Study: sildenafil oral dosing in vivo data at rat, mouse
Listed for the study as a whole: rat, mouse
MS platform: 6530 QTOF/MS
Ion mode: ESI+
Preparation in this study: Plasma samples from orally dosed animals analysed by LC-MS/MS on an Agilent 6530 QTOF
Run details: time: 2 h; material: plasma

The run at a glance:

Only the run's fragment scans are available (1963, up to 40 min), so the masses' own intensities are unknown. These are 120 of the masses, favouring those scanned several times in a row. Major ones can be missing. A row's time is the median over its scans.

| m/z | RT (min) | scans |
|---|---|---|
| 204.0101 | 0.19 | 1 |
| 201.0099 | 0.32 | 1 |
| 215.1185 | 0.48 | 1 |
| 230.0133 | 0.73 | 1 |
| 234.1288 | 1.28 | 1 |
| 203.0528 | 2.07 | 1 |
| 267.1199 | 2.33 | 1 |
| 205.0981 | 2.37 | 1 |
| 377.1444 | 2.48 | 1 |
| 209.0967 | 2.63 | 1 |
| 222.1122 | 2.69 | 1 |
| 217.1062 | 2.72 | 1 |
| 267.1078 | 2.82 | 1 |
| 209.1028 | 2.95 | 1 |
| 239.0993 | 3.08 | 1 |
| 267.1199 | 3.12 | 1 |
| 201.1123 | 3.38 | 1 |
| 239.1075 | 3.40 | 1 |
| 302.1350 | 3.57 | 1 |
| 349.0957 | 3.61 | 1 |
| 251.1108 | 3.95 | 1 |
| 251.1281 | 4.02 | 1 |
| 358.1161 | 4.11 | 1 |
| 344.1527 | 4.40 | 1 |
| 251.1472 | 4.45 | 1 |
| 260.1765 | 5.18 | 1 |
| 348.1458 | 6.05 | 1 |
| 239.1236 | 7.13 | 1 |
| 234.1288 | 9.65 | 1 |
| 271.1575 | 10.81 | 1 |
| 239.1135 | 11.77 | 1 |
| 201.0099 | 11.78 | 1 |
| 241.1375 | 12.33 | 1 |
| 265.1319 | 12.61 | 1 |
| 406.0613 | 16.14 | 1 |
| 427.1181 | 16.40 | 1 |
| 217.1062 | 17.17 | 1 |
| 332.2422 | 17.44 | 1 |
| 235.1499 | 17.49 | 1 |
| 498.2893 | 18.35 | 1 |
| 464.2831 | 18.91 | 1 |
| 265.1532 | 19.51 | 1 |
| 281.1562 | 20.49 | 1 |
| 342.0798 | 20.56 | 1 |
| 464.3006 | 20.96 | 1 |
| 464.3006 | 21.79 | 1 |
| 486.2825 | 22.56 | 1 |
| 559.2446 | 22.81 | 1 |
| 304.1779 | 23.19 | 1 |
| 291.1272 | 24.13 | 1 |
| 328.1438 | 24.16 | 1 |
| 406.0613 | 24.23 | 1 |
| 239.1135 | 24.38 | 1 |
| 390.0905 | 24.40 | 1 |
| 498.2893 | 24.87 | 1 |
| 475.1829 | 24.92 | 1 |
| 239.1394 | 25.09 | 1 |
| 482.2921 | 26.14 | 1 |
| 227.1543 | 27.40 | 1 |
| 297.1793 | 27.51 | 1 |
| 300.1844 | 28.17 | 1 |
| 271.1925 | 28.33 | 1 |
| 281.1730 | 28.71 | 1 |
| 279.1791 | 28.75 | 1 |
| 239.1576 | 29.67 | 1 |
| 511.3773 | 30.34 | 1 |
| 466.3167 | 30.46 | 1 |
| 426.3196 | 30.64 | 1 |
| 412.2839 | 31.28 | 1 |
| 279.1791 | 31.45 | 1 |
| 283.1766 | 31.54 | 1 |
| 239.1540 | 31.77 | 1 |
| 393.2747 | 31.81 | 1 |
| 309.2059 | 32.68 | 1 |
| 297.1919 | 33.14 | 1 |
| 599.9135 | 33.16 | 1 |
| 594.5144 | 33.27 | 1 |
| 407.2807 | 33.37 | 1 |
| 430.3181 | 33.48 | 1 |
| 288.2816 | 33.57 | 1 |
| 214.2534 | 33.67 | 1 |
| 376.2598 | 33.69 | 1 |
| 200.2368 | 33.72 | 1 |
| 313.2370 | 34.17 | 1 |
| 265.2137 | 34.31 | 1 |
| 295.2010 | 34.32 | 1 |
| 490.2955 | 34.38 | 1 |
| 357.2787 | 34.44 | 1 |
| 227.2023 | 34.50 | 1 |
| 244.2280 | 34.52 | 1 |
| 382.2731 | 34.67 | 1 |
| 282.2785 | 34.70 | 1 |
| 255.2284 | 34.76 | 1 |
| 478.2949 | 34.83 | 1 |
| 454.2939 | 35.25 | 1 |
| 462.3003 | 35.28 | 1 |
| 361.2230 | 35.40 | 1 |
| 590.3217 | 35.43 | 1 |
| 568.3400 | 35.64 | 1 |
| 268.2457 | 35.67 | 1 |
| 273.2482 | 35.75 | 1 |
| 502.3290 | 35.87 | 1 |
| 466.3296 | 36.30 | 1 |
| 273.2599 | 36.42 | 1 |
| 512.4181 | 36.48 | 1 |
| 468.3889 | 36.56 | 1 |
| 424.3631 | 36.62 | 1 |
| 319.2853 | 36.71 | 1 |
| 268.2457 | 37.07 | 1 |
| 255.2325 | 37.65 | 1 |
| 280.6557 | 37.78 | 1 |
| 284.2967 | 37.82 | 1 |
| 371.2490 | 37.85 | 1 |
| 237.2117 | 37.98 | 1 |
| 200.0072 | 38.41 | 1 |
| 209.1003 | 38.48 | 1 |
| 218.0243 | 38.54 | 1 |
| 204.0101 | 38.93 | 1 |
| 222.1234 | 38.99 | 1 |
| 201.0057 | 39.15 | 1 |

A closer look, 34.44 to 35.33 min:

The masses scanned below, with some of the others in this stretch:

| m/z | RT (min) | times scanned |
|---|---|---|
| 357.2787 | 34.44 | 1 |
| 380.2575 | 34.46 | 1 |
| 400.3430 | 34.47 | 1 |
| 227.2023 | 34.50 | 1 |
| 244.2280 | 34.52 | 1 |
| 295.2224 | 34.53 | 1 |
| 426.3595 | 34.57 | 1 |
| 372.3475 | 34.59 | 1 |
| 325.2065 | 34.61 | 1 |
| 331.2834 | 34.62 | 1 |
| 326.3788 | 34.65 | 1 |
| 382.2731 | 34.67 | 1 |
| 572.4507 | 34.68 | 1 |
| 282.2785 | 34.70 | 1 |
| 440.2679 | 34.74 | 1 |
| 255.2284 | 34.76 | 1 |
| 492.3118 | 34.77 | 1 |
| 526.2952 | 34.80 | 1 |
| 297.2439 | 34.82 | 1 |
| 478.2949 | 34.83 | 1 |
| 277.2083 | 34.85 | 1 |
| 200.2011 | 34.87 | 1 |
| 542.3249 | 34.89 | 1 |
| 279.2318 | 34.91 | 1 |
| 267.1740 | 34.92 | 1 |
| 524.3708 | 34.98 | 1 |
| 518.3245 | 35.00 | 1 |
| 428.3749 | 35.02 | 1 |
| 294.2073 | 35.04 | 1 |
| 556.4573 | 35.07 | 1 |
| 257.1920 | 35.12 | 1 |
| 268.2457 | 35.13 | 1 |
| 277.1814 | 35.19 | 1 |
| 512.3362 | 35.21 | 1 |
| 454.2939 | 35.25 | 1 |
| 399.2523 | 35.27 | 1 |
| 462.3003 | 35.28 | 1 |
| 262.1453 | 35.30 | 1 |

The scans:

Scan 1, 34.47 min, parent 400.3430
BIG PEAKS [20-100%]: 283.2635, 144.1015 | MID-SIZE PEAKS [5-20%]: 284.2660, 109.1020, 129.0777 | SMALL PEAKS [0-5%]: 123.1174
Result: Tentative composition C23H46NO4+.
Peak assignments:
  109.1020 = C8H13+
  123.1174 = C9H15+
  144.1015 = C7H14NO2+
  283.2635 = C18H35O2+

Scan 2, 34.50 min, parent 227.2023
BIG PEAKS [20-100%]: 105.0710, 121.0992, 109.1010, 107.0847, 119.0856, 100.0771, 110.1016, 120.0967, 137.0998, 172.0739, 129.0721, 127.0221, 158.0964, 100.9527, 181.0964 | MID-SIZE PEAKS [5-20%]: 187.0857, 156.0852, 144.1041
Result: Tentative composition C14H27O2+. Some main peaks are unassigned, so the spectrum may be mixed.

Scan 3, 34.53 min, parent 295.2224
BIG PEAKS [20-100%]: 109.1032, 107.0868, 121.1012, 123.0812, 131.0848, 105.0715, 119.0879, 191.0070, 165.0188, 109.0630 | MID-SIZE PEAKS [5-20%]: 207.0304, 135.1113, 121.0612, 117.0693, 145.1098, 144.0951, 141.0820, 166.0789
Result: No confident match or formula.

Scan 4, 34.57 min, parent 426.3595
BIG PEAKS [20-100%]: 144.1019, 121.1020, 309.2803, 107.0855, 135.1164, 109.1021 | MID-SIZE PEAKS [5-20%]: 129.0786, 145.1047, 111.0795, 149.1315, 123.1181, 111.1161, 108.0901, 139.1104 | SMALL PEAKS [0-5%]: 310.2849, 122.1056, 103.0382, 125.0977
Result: Composition C25H48NO4+; not identified further. Class: Fatty Acyls.
Peak assignments:
  107.0855 = C8H11+
  109.1021 = C8H13+
  111.0795 = C7H11O+
  111.1161 = C8H15+
  121.1020 = C9H13+
  135.1164 = C10H15+
  144.1019 = C7H14NO2+
  309.2803 = C20H37O2+

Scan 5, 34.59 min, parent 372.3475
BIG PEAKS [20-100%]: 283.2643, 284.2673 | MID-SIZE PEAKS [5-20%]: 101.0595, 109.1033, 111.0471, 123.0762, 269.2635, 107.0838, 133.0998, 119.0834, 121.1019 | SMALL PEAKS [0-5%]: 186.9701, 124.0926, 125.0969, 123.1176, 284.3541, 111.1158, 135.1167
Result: Composition C22H46NO3+; not identified further.
Peak assignments:
  101.0595 = C5H9O2+
  121.1019 = C9H13+
  123.1176 = C9H15+
  125.0969 = C8H13O+
  283.2643 = C18H35O2+

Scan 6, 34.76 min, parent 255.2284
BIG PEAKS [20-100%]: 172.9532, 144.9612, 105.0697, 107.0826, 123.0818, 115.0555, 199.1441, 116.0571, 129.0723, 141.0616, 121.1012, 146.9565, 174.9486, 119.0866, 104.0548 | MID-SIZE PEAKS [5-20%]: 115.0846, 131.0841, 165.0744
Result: No annotation.

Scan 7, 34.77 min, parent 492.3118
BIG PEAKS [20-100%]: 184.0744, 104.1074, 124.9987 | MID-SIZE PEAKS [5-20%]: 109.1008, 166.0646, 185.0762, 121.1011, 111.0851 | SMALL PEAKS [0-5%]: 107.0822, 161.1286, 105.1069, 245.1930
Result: LPC 16:2, C24H46NO7P, [M+H]+; lysophosphatidylcholine by its class-specific fragments.
Peak assignments:
  104.1074 = C5H14NO+
  109.1008 = C8H13+
  121.1011 = C9H13+
  166.0646 = C12H8N+
  184.0744 = C5H15NO4P+

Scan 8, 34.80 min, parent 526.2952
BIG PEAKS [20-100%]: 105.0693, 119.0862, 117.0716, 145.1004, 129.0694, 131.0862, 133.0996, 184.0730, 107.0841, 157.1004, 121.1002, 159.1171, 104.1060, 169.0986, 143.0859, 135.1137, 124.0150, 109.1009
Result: A weak lead: LPE 22:6, C27H44NO7P, [M+H]+.
Peak assignments:
  104.1060 = C5H14NO+
  105.0693 = C8H9+
  109.1009 = C8H13+
  119.0862 = C9H11+
  121.1002 = C9H13+
  124.0150 = C2H7NO3P+
  129.0694 = C10H9+
  131.0862 = C10H11+
  143.0859 = C11H11+
  145.1004 = C11H13+
  157.1004 = C12H13+
  159.1171 = C12H15+
  169.0986 = C6H18O3P+
  184.0730 = C5H15NO4P+

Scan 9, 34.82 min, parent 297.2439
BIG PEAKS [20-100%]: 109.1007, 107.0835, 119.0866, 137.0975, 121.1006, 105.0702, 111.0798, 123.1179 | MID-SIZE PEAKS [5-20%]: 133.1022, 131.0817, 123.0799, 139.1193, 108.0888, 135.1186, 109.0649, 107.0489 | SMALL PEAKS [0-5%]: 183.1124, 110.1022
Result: C18H33O3+; most likely C18H32O3 as [M+H]+. No structure assigned.
Peak assignments:
  105.0702 = C8H9+
  107.0489 = C7H7O+
  109.0649 = C7H9O+
  109.1007 = C8H13+
  111.0798 = C7H11O+
  119.0866 = C9H11+
  121.1006 = C9H13+
  123.1179 = C9H15+
  133.1022 = C10H13+

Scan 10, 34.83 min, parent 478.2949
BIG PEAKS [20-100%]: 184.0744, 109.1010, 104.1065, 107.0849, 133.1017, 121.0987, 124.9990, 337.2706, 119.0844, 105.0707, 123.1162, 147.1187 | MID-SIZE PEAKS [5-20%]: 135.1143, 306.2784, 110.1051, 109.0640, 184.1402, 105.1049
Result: Tentative composition C23H45NO7P+.
Peak assignments:
  104.1065 = C5H14NO+
  105.0707 = C8H9+
  107.0849 = C8H11+
  109.0640 = C7H9O+
  109.1010 = C8H13+
  123.1162 = C9H15+
  124.9990 = C2H6O4P+
  133.1017 = C10H13+
  184.0744 = C5H15NO4P+
  306.2784 = C20H36NO+

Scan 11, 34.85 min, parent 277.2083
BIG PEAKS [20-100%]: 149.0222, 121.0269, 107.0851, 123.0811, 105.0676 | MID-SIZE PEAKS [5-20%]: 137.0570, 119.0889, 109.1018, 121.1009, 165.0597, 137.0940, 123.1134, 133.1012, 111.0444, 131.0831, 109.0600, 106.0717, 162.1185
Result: No confident match or formula.

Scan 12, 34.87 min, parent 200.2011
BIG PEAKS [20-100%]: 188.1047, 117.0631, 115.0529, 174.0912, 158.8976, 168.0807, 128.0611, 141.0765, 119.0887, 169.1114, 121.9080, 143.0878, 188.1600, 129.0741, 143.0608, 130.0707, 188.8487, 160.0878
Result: Tentative composition C12H26NO+. Some main peaks are unassigned, so the spectrum may be mixed.

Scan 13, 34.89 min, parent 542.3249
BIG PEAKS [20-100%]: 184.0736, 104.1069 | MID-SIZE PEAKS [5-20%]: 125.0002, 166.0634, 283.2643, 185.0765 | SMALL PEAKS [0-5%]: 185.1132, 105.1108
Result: Lipid: LPC 20:5 (C28H48NO7P, [M+H]+).
Peak assignments:
  104.1069 = C5H14NO+
  125.0002 = C2H6O4P+
  166.0634 = C5H13NO3P+
  184.0736 = C5H15NO4P+
  283.2643 = C18H35O2+

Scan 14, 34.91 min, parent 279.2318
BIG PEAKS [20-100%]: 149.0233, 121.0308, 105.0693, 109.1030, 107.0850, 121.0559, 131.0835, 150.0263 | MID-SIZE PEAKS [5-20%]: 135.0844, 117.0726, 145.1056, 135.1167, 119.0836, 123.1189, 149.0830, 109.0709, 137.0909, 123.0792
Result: Tentative composition C18H31O2+. Some main peaks are unassigned, so the spectrum may be mixed.

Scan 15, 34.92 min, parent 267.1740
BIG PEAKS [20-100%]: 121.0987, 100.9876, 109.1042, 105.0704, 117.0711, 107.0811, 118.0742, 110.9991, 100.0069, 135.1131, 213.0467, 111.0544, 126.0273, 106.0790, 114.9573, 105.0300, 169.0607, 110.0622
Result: By mass alone: 107.0811 C3H11N2O2+, 105.0704 C8H9+.

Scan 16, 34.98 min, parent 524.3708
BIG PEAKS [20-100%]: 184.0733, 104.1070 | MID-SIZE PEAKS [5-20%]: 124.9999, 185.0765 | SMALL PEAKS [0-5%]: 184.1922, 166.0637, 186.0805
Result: Lipid: LPC 18:0 (C26H54NO7P, [M+H]+).
Peak assignments:
  104.1070 = C5H14NO+
  124.9999 = C2H6O4P+
  184.0733 = C5H15NO4P+

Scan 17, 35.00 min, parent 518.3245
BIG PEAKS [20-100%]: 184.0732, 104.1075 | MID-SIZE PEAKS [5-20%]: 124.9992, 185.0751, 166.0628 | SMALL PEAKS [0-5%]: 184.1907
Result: [M+H]+ of LPC 18:3, C26H48NO7P (rule-based lipid annotation).
Peak assignments:
  104.1075 = C5H14NO+
  124.9992 = C2H6O4P+
  166.0628 = C5H13NO3P+
  184.0732 = C5H15NO4P+

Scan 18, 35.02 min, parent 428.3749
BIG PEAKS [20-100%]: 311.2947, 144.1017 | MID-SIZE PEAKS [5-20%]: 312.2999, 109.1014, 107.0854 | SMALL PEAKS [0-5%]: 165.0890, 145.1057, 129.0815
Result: Ranked ion formulas (unconfirmed): C25H50NO4+, score 0.81. Top candidate: [M+H]+ of C25H49NO4. Assuming C25H50NO4+: peaks explained: 311.2947 C20H39O2+, 144.1017 C7H14NO2+, 109.1014 C8H13+, 107.0854 C8H11+.

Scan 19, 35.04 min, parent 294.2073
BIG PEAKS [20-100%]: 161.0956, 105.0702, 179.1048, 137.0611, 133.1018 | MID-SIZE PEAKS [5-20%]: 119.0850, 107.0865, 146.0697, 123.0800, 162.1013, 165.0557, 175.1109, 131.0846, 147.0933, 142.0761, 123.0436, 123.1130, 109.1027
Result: Composition C17H28NO3+; not identified further.
Peak assignments:
  105.0702 = C8H9+
  107.0865 = C8H11+
  119.0850 = C9H11+
  123.0436 = C7H7O2+
  131.0846 = C10H11+
  133.1018 = C10H13+
  161.0956 = C11H13O+
  165.0557 = C9H9O3+
  175.1109 = C12H15O+

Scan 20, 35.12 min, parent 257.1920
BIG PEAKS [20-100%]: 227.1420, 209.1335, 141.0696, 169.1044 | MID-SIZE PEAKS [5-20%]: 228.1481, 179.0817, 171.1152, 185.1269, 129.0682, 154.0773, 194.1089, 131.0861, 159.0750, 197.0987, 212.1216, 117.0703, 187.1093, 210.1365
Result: Ranked ion formulas (unconfirmed): C18H25O+, score 0.51. Assuming C18H25O+: assigned ions: 227.1420 C16H19O+, 209.1335 C16H17+, 141.0696 C11H9+, 131.0861 C10H11+, 117.0703 C9H9+.

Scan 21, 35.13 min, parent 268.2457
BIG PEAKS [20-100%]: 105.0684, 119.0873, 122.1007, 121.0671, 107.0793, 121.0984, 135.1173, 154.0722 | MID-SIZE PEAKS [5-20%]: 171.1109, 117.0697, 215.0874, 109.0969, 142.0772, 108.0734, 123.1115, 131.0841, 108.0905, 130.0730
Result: Unknown.

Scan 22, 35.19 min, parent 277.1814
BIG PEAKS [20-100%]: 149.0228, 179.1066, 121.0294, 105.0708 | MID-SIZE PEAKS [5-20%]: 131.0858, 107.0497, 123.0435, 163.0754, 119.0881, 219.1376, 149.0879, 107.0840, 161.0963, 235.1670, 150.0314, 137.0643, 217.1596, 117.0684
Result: C17H25O3+; most likely C17H24O3 as [M+H]+. No structure assigned.
Peak assignments:
  105.0708 = C8H9+
  107.0497 = C7H7O+
  121.0294 = C7H5O2+
  123.0435 = C7H7O2+
  131.0858 = C10H11+
  149.0228 = C8H5O3+
  161.0963 = C11H13O+
  163.0754 = C10H11O2+
  179.1066 = C11H15O2+
  217.1596 = C15H21O+
  219.1376 = C14H19O2+

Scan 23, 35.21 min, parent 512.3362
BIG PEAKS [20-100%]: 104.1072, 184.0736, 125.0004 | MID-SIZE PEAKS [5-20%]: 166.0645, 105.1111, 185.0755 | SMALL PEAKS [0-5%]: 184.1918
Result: A weak lead: LPC 16:0;O, C24H50NO8P, [M+H]+.
Peak assignments:
  104.1072 = C5H14NO+
  125.0004 = C2H6O4P+
  166.0645 = C12H8N+
  184.0736 = C5H15NO4P+

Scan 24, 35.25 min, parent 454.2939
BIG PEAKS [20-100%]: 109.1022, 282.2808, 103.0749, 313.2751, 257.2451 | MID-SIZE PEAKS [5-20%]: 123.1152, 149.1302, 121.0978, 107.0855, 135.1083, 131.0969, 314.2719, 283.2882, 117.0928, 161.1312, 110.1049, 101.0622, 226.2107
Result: [M+H]+ of LPE 16:0, C21H44NO7P (rule-based lipid annotation).
Peak assignments:
  103.0749 = C5H11O2+
  107.0855 = C8H11+
  109.1022 = C8H13+
  282.2808 = C18H36NO+
  313.2751 = C19H37O3+

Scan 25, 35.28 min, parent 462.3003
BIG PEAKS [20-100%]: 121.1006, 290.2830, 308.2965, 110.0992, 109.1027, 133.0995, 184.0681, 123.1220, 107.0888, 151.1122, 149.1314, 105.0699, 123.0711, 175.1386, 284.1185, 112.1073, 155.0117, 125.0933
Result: By mass alone: 151.1122 C10H15O+, 121.1006 C9H13+, 105.0699 C8H9+.

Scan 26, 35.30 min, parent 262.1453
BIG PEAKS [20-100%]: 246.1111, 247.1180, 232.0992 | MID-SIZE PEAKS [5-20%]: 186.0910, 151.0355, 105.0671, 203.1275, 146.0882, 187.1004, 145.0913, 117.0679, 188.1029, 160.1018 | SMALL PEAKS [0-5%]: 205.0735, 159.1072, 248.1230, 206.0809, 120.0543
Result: Ranked ion formulas (unconfirmed): C15H20NO3+, score 0.51. Top candidate: [M+H]+ of C15H19NO3. Assuming C15H20NO3+: peaks explained: 246.1111 C14H16NO3+, 186.0910 C12H12NO+.

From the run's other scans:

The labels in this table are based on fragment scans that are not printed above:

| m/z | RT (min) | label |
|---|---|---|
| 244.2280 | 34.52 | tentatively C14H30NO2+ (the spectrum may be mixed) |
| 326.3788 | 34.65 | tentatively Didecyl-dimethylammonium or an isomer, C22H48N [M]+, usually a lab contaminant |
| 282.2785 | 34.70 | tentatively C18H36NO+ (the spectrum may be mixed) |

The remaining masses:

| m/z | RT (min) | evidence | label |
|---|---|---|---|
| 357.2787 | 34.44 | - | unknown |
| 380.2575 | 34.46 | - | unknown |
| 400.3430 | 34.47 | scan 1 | tentatively C23H46NO4+ |
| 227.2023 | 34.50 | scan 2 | tentatively C14H27O2+ (the spectrum may be mixed) |
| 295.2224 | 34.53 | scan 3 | unknown |
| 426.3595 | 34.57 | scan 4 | C25H48NO4+ |
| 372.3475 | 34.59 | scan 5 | C22H46NO3+ |
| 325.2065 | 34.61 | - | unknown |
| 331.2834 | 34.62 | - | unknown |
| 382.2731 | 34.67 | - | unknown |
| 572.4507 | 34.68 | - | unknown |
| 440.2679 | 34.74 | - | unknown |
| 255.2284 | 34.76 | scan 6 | unknown |
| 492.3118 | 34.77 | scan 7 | LPC 16:2, C24H46NO7P [M+H]+ |
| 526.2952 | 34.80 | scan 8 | tentatively LPE 22:6, C27H44NO7P [M+H]+ |
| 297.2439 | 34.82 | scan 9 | probably C18H32O3 [M+H]+ |
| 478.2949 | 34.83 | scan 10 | tentatively C23H45NO7P+ |
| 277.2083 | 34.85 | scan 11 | unknown |
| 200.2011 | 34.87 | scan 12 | tentatively C12H26NO+ (the spectrum may be mixed) |
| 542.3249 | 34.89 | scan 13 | LPC 20:5, C28H48NO7P [M+H]+ |
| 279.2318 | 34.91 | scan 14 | tentatively C18H31O2+ (the spectrum may be mixed) |
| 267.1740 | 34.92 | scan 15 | unknown |
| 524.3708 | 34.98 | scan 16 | LPC 18:0, C26H54NO7P [M+H]+ |
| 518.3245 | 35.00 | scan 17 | LPC 18:3, C26H48NO7P [M+H]+ |
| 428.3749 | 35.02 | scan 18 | unknown |
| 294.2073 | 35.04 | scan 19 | C17H28NO3+ |
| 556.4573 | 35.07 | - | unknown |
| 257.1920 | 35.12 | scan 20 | unknown |
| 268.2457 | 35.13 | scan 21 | unknown |
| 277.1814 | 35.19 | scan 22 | probably C17H24O3 [M+H]+ |
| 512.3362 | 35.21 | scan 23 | tentatively LPC 16:0;O, C24H50NO8P [M+H]+ |
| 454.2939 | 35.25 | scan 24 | LPE 16:0, C21H44NO7P [M+H]+ |
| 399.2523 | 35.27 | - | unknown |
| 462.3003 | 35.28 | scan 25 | unknown |
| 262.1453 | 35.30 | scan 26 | unknown |